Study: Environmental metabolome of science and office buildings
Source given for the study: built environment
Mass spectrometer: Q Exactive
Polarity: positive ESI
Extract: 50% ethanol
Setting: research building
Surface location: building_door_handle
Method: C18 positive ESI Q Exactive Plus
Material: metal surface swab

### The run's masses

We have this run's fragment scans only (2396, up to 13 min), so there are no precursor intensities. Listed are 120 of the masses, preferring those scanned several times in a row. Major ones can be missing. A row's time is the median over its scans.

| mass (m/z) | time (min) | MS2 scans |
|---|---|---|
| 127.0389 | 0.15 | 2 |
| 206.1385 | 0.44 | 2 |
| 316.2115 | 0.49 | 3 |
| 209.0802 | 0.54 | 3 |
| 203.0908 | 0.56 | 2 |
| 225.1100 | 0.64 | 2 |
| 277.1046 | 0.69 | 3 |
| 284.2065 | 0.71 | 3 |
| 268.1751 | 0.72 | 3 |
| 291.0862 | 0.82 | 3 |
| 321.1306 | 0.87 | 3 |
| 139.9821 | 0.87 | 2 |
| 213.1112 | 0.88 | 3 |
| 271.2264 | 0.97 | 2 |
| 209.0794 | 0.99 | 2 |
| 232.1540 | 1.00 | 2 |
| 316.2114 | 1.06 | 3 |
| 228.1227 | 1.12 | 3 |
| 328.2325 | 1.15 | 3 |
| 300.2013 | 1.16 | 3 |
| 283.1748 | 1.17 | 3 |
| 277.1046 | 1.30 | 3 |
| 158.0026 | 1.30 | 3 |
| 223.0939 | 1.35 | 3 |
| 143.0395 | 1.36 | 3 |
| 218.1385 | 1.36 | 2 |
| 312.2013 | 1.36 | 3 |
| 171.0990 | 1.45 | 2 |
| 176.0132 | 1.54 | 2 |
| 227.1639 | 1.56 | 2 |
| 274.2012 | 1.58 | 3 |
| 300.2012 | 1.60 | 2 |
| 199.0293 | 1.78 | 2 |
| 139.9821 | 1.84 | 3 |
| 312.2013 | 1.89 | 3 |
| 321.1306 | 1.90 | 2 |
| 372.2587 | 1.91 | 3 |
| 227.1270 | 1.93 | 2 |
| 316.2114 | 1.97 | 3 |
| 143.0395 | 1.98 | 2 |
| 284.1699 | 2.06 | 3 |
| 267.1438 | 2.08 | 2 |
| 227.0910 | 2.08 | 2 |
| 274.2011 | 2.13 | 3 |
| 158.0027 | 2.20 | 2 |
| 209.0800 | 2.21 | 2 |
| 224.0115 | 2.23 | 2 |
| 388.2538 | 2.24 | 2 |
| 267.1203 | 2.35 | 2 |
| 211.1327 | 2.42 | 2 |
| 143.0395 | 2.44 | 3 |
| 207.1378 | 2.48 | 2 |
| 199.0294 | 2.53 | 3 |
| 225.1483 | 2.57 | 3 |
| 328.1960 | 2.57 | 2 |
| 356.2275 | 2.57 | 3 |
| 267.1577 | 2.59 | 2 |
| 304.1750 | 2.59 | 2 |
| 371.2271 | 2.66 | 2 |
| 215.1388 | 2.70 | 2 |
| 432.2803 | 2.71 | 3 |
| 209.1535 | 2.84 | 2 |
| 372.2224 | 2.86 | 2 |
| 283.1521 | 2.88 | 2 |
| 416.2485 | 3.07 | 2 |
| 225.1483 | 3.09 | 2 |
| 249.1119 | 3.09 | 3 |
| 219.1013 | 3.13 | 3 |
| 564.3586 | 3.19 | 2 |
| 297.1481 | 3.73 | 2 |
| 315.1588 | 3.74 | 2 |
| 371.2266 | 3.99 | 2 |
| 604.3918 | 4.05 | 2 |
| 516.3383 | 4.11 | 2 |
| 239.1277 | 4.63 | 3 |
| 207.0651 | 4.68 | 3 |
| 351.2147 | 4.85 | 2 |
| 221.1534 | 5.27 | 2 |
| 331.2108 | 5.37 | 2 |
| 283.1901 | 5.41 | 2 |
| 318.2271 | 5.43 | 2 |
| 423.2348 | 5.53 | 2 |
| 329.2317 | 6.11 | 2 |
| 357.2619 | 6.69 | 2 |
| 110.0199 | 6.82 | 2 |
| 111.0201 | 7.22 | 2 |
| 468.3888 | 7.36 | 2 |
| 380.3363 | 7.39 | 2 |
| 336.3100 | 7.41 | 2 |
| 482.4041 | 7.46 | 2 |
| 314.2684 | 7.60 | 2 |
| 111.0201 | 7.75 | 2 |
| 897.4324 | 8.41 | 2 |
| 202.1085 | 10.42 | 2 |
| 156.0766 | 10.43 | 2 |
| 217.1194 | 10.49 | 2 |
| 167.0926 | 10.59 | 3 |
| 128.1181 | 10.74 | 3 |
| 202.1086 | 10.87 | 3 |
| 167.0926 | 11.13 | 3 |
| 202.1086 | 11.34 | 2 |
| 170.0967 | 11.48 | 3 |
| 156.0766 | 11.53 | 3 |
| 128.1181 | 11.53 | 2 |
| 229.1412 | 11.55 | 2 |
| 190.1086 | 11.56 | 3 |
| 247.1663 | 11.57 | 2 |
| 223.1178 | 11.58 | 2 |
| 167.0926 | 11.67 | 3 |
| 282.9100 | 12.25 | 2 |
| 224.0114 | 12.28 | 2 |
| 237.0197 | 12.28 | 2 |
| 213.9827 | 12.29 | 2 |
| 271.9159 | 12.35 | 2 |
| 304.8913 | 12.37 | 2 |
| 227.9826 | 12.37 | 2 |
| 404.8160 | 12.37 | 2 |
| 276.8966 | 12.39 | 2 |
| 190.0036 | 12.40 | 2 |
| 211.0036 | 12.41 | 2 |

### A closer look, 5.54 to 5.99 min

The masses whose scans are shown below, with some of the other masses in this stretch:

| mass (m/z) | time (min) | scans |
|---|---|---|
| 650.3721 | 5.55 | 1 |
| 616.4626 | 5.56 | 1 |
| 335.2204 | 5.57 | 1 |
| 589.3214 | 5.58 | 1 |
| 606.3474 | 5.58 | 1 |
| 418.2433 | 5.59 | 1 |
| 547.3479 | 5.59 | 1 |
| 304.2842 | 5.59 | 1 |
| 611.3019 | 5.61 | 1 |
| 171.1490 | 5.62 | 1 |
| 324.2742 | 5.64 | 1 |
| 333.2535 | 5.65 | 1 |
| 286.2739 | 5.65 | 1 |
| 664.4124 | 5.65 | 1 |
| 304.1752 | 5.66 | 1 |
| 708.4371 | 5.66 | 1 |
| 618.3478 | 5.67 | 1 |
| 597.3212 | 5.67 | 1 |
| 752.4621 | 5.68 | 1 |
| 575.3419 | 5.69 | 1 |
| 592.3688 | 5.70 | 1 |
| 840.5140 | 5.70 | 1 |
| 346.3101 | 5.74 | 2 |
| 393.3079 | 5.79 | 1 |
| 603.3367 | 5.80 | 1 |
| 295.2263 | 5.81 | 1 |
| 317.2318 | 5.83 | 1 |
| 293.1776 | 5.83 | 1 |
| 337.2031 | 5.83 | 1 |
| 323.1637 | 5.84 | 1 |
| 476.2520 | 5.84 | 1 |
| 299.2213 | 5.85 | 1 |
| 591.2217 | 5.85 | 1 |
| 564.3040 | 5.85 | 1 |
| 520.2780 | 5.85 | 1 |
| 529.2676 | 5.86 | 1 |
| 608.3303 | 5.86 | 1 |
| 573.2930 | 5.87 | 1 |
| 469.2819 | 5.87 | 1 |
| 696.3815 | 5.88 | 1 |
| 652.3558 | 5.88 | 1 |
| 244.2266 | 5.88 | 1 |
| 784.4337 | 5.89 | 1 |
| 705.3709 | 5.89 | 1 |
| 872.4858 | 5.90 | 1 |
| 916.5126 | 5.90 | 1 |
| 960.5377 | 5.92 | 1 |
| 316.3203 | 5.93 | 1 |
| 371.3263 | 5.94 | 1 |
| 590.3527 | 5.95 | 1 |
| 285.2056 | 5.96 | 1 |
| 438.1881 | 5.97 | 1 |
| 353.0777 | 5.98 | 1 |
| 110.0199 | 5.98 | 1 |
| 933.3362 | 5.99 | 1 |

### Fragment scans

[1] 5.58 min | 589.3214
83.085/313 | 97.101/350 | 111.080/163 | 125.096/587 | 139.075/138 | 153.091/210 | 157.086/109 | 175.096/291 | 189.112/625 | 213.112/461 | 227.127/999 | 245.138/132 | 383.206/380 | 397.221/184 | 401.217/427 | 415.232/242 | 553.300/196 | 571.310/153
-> Ion formula C29H49O12+; adduct and structure open. Estimated probability 1.00. Class: Glycerolipids.
Fragment ions:
- m/z 571.310 C29H47O11+ (loss of H2O)
- m/z 553.300 C29H45O10+ (loss of 2 H2O)
- m/z 415.232 C21H35O8+
- m/z 401.217 C20H33O8+
- m/z 397.221 C21H33O7+
- m/z 383.206 C20H31O7+
- m/z 245.138 C12H21O5+
- m/z 227.127 C12H19O4+
- m/z 213.112 C11H17O4+
- m/z 189.112 C9H17O4+
- m/z 175.096 C8H15O4+
- m/z 157.086 C8H13O3+
- m/z 153.091 C9H13O2+
- m/z 139.075 C8H11O2+
- m/z 125.096 C8H13O+
- m/z 111.080 C7H11O+
- m/z 97.101 C7H13+
- m/z 83.085 C6H11+

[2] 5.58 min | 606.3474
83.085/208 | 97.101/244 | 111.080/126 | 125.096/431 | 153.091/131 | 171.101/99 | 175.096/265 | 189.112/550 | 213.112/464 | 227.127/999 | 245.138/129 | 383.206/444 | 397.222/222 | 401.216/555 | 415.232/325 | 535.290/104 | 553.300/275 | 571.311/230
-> Tentative composition C29H52NO12+.
Fragment ions:
- m/z 571.311 C29H47O11+ (loss of H2O + NH3)
- m/z 553.300 C29H45O10+ (loss of 2 H2O + NH3)
- m/z 535.290 C29H43O9+
- m/z 415.232 C21H35O8+
- m/z 401.216 C20H33O8+
- m/z 397.222 C21H33O7+
- m/z 383.206 C20H31O7+
- m/z 245.138 C12H21O5+
- m/z 227.127 C12H19O4+
- m/z 213.112 C11H17O4+
- m/z 189.112 C9H17O4+
- m/z 175.096 C8H15O4+
- m/z 171.101 C9H15O3+
- m/z 153.091 C9H13O2+
- m/z 125.096 C8H13O+
- m/z 111.080 C7H11O+
- m/z 97.101 C7H13+
- m/z 83.085 C6H11+

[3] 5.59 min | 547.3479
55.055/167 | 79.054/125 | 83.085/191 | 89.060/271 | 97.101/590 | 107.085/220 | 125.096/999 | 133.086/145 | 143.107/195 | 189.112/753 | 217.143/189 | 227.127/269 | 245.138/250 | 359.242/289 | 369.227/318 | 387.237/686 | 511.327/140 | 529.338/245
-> C28H51O10+; most likely C28H50O10 as [M+H]+. No structure assigned. Estimated probability 0.84.
Fragment ions:
- m/z 529.338 C28H49O9+ (loss of H2O)
- m/z 511.327 C28H47O8+ (loss of 2 H2O)
- m/z 387.237 C20H35O7+
- m/z 369.227 C20H33O6+
- m/z 359.242 C19H35O6+
- m/z 245.138 C12H21O5+
- m/z 227.127 C12H19O4+
- m/z 217.143 C11H21O4+
- m/z 189.112 C9H17O4+
- m/z 143.107 C8H15O2+
- m/z 125.096 C8H13O+
- m/z 107.085 C8H11+
- m/z 97.101 C7H13+
- m/z 89.060 C4H9O2+
- m/z 83.085 C6H11+
- m/z 79.054 C6H7+
- m/z 55.055 C4H7+

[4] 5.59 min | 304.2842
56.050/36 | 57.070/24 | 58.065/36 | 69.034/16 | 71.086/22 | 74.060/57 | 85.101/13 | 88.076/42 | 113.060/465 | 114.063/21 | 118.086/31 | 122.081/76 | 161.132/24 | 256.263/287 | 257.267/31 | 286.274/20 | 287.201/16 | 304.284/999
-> Ion formula C17H38NO3+; adduct and structure open. Estimated probability 0.99. Class: Organonitrogen compounds.
Fragment ions:
- m/z 304.284 C17H38NO3+ precursor
- m/z 286.274 C17H36NO2+ (loss of H2O)
- m/z 256.263 C16H34NO+ (loss of CH4O2)
- m/z 161.132 C12H17+
- m/z 122.081 C4H12NO3+
- m/z 118.086 C5H12NO2+
- m/z 113.060 C6H9O2+
- m/z 88.076 C4H10NO+
- m/z 74.060 C3H8NO+
- m/z 71.086 C5H11+
- m/z 58.065 C3H8N+
- m/z 57.070 C4H9+
- m/z 56.050 C3H6N+

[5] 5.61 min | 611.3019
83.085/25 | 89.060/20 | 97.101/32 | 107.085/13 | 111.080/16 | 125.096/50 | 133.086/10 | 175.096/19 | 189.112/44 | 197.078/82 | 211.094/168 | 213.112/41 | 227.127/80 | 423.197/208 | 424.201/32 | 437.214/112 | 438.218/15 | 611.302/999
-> Tentative composition C29H48NaO12+.
Fragment ions:
- m/z 611.302 C29H48NaO12+ precursor
- m/z 437.214 C21H34NaO8+
- m/z 423.197 C20H32NaO8+
- m/z 227.127 C12H19O4+
- m/z 213.112 C11H17O4+
- m/z 211.094 C9H16NaO4+
- m/z 197.078 C8H14NaO4+
- m/z 189.112 C9H17O4+
- m/z 175.096 C8H15O4+
- m/z 125.096 C8H13O+
- m/z 111.080 C7H11O+
- m/z 107.085 C8H11+
- m/z 97.101 C7H13+
- m/z 89.060 C4H9O2+
- m/z 83.085 C6H11+

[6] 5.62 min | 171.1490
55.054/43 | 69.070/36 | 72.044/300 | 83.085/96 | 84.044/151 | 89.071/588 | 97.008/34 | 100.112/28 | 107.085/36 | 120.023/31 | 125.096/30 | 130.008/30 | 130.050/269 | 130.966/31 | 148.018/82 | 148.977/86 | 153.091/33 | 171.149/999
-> C9H19N2O+; most likely C9H18N2O as [M+H]+. No structure assigned. Estimated probability 0.91.
Possible structures for C9H18N2O [M+H]+ (probability):
- 3-Cyclohexyl-1,1-dimethylurea, CN(C)C(=O)NC1CCCCC1, p=14%
- other, p=86%
Fragment ions:
- m/z 171.149 C9H19N2O+ precursor
- m/z 125.096 C8H13O+ (loss of CH6N2)
- m/z 107.085 C8H11+
- m/z 100.112 C6H14N+ (loss of C3H5NO)
- m/z 89.071 C3H9N2O+ (loss of C6H10)
- m/z 84.044 C4H6NO+ (loss of C5H13N)
- m/z 83.085 C6H11+ (loss of C3H8N2O)
- m/z 72.044 C3H6NO+ (loss of C6H13N)
- m/z 69.070 C5H9+
- m/z 55.054 C4H7+

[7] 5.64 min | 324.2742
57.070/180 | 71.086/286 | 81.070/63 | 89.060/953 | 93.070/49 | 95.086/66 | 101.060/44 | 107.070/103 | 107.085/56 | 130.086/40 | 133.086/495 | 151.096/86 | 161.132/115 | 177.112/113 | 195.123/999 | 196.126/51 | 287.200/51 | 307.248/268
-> [M+NH4]+ of C16H34O5; best candidate, uncertain: CCCCCCCCOCCOCCOCCOCCO. Estimated probability 0.65. Class: Organooxygen compounds.
Possible structures for C16H34O5 [M+NH4]+ (probability):
- CCCCCCCCOCCOCCOCCOCCO, p=65%
- other, p=35%
Fragment ions:
- m/z 307.248 C16H35O5+ (loss of NH3)
- m/z 195.123 C8H19O5+
- m/z 161.132 C12H17+
- m/z 151.096 C6H15O4+
- m/z 107.085 C8H11+
- m/z 107.070 C4H11O3+
- m/z 101.060 C5H9O2+
- m/z 95.086 C7H11+
- m/z 93.070 C7H9+
- m/z 89.060 C4H9O2+
- m/z 81.070 C6H9+
- m/z 71.086 C5H11+
- m/z 57.070 C4H9+

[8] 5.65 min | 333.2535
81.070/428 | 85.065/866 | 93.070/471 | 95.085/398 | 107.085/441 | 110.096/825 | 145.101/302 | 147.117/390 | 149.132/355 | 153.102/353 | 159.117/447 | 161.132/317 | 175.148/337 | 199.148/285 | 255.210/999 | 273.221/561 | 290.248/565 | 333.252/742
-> Best formula C20H32N2O2 as [M+H]+; not identified further.
Fragment ions:
- m/z 333.252 C20H33N2O2+ precursor
- m/z 290.248 C19H32NO+ (loss of HNCO)
- m/z 273.221 C19H29O+ (loss of CH4N2O)
- m/z 255.210 C19H27+ (loss of CH6N2O2)
- m/z 199.148 C15H19+
- m/z 175.148 C13H19+
- m/z 161.132 C12H17+
- m/z 159.117 C12H15+
- m/z 153.102 C8H13N2O+
- m/z 149.132 C11H17+
- m/z 147.117 C11H15+
- m/z 145.101 C11H13+
- m/z 110.096 C7H12N+
- m/z 107.085 C8H11+
- m/z 95.085 C7H11+
- m/z 93.070 C7H9+
- m/z 85.065 C5H9O+
- m/z 81.070 C6H9+

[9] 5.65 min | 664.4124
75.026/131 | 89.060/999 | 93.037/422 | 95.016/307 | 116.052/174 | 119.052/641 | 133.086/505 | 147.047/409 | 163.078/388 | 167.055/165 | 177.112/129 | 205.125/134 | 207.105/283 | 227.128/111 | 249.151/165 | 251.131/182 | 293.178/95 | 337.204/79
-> Small ions: 89.060 C4H9O2+. Possible markers: 89.060 (polyethylene glycol unit). Formula: undetermined. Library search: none.

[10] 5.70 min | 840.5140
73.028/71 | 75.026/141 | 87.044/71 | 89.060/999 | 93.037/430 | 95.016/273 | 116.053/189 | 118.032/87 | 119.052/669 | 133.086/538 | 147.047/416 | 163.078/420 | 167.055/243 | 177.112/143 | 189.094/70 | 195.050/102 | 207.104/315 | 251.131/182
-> Small ions: 89.060 C4H9O2+, 87.044 C4H7O2+, 73.028 C3H5O2+. Possible markers: 89.060 (polyethylene glycol unit). Formula: undetermined. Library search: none.

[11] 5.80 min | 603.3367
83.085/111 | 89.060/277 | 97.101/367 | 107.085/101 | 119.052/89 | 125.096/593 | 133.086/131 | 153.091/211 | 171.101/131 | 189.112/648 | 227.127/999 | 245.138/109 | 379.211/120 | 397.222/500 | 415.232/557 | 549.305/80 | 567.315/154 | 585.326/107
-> Ion formula C30H51O12+; adduct and structure open. Estimated probability 0.97.
Fragment ions:
- m/z 585.326 C30H49O11+ (loss of H2O)
- m/z 567.315 C30H47O10+ (loss of 2 H2O)
- m/z 549.305 C30H45O9+ (loss of 3 H2O)
- m/z 415.232 C21H35O8+
- m/z 397.222 C21H33O7+
- m/z 379.211 C21H31O6+
- m/z 245.138 C12H21O5+
- m/z 227.127 C12H19O4+
- m/z 189.112 C9H17O4+
- m/z 171.101 C9H15O3+
- m/z 153.091 C9H13O2+
- m/z 125.096 C8H13O+
- m/z 107.085 C8H11+
- m/z 97.101 C7H13+
- m/z 89.060 C4H9O2+
- m/z 83.085 C6H11+

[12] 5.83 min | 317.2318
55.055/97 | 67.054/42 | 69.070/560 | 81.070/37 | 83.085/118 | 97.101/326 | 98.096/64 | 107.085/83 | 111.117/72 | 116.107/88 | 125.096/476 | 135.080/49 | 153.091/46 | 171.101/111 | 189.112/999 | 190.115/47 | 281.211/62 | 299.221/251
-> C17H33O5+; most likely C17H32O5 as [M+H]+. No structure assigned. Estimated probability 0.92.
Possible structures for C17H32O5 [M+H]+ (probability):
- CC(C)(CO)COC(=O)CCCCCCCCCCC(=O)O (in silico), p=15%
- 12-(5-hydroxypentoxy)-12-oxododecanoic acid, O=C(O)CCCCCCCCCCC(=O)OCCCCCO, p=9%
- other, p=76%
Fragment ions:
- m/z 299.221 C17H31O4+ (loss of H2O)
- m/z 281.211 C17H29O3+ (loss of 2 H2O)
- m/z 189.112 C9H17O4+
- m/z 171.101 C9H15O3+
- m/z 153.091 C9H13O2+
- m/z 135.080 C9H11O+
- m/z 125.096 C8H13O+
- m/z 111.117 C8H15+
- m/z 107.085 C8H11+
- m/z 97.101 C7H13+
- m/z 83.085 C6H11+
- m/z 69.070 C5H9+
- m/z 67.054 C5H7+
- m/z 55.055 C4H7+

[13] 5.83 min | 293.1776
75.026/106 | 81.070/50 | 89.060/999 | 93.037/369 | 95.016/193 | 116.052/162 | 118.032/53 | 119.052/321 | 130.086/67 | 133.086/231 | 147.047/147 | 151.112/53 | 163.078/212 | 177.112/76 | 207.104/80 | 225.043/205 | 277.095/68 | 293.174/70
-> Small ions: 89.060 C4H9O2+, 81.070 C6H9+. Possible markers: 89.060 (polyethylene glycol unit). Formula: undetermined. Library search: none.

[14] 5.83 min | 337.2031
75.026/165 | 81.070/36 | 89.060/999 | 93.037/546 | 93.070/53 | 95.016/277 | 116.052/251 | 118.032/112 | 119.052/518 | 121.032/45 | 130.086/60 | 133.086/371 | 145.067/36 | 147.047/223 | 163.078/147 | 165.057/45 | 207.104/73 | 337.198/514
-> Small ions: 130.086 C6H12NO2+, 93.070 C7H9+, 89.060 C4H9O2+. Possible markers: 89.060 (polyethylene glycol unit). Formula: undetermined. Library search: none.

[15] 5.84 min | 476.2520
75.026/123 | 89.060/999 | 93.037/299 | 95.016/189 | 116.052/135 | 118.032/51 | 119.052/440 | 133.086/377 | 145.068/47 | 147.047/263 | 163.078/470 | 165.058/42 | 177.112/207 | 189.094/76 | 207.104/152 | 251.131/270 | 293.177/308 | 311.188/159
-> Small ions: 89.060 C4H9O2+. Possible markers: 89.060 (polyethylene glycol unit). Formula: undetermined. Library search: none.

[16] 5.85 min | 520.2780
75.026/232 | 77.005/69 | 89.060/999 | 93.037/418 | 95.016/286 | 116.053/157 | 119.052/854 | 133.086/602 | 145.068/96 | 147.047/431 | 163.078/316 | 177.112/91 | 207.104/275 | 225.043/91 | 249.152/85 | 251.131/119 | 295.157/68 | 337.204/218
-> Small ions: 89.060 C4H9O2+. Possible markers: 89.060 (polyethylene glycol unit). Formula candidates: C21H46NO11S+, score 0.09. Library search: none.

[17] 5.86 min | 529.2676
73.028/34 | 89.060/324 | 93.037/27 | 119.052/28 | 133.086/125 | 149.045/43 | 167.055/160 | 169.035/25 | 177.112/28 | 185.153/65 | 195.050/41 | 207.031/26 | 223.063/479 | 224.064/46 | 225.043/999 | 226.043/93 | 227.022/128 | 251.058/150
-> Small ions: 89.060 C4H9O2+. Possible markers: 89.060 (polyethylene glycol unit). Formula: undetermined. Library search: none.

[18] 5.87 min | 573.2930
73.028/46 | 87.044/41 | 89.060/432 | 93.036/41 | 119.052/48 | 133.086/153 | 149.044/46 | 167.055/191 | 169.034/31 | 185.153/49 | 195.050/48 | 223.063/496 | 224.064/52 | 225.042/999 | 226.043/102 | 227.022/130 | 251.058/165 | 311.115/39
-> Small ions: 89.060 C4H9O2+. Possible markers: 89.060 (polyethylene glycol unit). Formula: undetermined. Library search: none.

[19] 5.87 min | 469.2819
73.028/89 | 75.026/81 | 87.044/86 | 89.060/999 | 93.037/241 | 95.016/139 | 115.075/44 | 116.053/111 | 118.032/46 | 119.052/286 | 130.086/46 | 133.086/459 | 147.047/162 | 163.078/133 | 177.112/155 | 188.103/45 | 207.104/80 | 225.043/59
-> Small ions: 89.060 C4H9O2+, 87.044 C4H7O2+, 73.028 C3H5O2+. Possible markers: 89.060 (polyethylene glycol unit). Formula candidates: C22H45O8S+, score 0.10. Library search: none.

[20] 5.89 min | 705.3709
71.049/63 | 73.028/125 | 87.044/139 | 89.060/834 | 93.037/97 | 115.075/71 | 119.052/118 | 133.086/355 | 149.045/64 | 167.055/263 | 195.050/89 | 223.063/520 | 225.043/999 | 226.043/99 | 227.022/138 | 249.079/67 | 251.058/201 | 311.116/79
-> Small ions: 149.045 C5H9O5+, 115.075 C6H11O2+, 89.060 C4H9O2+, 87.044 C4H7O2+, 73.028 C3H5O2+, 71.049 C4H7O+. Possible markers: 89.060 (polyethylene glycol unit). Formula: undetermined. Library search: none.

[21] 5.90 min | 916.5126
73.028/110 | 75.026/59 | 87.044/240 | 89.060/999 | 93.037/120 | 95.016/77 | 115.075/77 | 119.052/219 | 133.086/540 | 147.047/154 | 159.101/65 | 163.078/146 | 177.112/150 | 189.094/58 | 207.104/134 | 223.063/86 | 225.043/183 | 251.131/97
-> Small ions: 159.101 C8H15O3+, 115.075 C6H11O2+, 89.060 C4H9O2+, 87.044 C4H7O2+, 73.028 C3H5O2+. Possible markers: 89.060 (polyethylene glycol unit). Formula: undetermined. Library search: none.

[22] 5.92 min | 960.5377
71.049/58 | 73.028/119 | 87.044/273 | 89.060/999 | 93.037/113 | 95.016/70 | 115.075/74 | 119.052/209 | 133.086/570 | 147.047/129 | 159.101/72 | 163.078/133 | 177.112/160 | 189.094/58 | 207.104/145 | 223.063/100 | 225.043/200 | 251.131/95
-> Small ions: 159.101 C8H15O3+, 115.075 C6H11O2+, 89.060 C4H9O2+, 87.044 C4H7O2+, 73.028 C3H5O2+, 71.049 C4H7O+. Possible markers: 89.060 (polyethylene glycol unit). Formula: undetermined. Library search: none.

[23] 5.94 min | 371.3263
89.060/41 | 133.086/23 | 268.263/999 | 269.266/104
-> Ion formula C21H43N2O3+; adduct and structure open. Estimated probability 0.99.
Fragment ions:
- m/z 268.263 C17H34NO+

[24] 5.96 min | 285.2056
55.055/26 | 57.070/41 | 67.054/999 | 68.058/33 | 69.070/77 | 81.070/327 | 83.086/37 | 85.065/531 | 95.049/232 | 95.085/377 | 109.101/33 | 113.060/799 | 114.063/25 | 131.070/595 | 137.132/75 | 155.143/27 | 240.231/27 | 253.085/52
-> Ion formula C16H29O4+; adduct and structure open. Estimated probability 0.99.
Fragment ions:
- m/z 137.132 C10H17+
- m/z 131.070 C6H11O3+
- m/z 113.060 C6H9O2+
- m/z 95.085 C7H11+
- m/z 95.049 C6H7O+
- m/z 85.065 C5H9O+
- m/z 81.070 C6H9+
- m/z 69.070 C5H9+
- m/z 67.054 C5H7+
- m/z 57.070 C4H9+

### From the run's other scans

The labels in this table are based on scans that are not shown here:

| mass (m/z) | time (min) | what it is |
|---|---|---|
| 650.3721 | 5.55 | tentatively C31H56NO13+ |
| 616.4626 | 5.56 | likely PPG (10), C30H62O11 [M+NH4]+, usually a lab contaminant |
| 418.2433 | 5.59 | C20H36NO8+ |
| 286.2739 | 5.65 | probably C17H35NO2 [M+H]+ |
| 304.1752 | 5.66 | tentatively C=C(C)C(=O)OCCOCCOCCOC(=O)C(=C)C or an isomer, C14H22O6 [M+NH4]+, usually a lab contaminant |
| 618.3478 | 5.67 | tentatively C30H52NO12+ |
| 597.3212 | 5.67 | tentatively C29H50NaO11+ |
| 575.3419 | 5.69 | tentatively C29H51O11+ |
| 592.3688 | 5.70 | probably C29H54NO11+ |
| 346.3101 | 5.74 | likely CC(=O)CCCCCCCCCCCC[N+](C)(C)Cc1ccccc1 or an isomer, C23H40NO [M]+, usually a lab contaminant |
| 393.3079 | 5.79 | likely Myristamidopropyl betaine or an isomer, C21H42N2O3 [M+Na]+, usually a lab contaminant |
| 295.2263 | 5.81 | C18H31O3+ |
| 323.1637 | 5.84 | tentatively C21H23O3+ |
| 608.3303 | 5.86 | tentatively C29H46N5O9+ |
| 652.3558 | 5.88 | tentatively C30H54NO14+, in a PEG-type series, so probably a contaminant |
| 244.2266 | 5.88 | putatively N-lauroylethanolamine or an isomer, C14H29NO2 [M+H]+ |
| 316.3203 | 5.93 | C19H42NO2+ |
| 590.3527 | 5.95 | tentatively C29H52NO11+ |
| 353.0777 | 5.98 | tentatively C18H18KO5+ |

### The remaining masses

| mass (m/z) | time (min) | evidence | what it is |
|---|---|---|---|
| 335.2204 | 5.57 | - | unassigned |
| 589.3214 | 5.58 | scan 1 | C29H49O12+ |
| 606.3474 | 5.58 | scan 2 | tentatively C29H52NO12+ |
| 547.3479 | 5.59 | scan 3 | probably C28H50O10 [M+H]+ |
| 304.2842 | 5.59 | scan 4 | C17H38NO3+ |
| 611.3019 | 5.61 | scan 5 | tentatively C29H48NaO12+ |
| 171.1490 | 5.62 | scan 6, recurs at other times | probably C9H18N2O [M+H]+ (perhaps background, or a peak's tail) |
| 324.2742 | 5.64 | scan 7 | tentatively CCCCCCCCOCCOCCOCCOCCO, C16H34O5 [M+NH4]+, usually a lab contaminant |
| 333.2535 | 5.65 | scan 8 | probably C20H32N2O2 [M+H]+ |
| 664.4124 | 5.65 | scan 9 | unassigned |
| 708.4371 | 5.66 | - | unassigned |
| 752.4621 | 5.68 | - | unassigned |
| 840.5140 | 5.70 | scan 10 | unassigned |
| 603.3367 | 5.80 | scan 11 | C30H51O12+ |
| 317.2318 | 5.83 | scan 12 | probably C17H32O5 [M+H]+ |
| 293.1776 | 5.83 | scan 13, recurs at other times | unassigned (perhaps background, or a peak's tail) |
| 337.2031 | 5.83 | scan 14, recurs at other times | unassigned (perhaps background, or a peak's tail) |
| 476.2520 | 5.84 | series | probably a PEG-type polymer or detergent, in a series with steps of C2H4O |
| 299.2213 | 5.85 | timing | probably [M+H-H2O]+ of the molecule that gives 317.2318 (C17H32O5) |
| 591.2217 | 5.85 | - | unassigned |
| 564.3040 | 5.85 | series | probably a PEG-type polymer or detergent, in a series with steps of C2H4O |
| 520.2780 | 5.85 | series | probably a PEG-type polymer or detergent, in a series with steps of C2H4O |
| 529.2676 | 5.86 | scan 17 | unassigned |
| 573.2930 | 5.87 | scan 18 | unassigned |
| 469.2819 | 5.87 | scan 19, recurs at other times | unassigned (perhaps background, or a peak's tail) |
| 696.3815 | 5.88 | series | probably a PEG-type polymer or detergent, in a series with steps of C2H4O |
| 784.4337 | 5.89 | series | probably a PEG-type polymer or detergent, in a series with steps of C2H4O |
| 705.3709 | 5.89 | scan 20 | unassigned |
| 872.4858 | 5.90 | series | probably a PEG-type polymer or detergent, in a series with steps of C2H4O |
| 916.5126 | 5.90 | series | probably a PEG-type polymer or detergent, in a series with steps of C2H4O |
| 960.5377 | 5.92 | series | probably a PEG-type polymer or detergent, in a series with steps of C2H4O |
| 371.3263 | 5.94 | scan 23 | C21H43N2O3+ |
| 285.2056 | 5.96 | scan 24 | C16H29O4+ |
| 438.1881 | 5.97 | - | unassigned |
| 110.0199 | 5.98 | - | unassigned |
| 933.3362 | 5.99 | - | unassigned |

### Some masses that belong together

- At 5.83 min, 2 masses probably come from one molecule, C17H32O5: 317.2318 [M+H]+ and 299.2213 [M+H-H2O]+.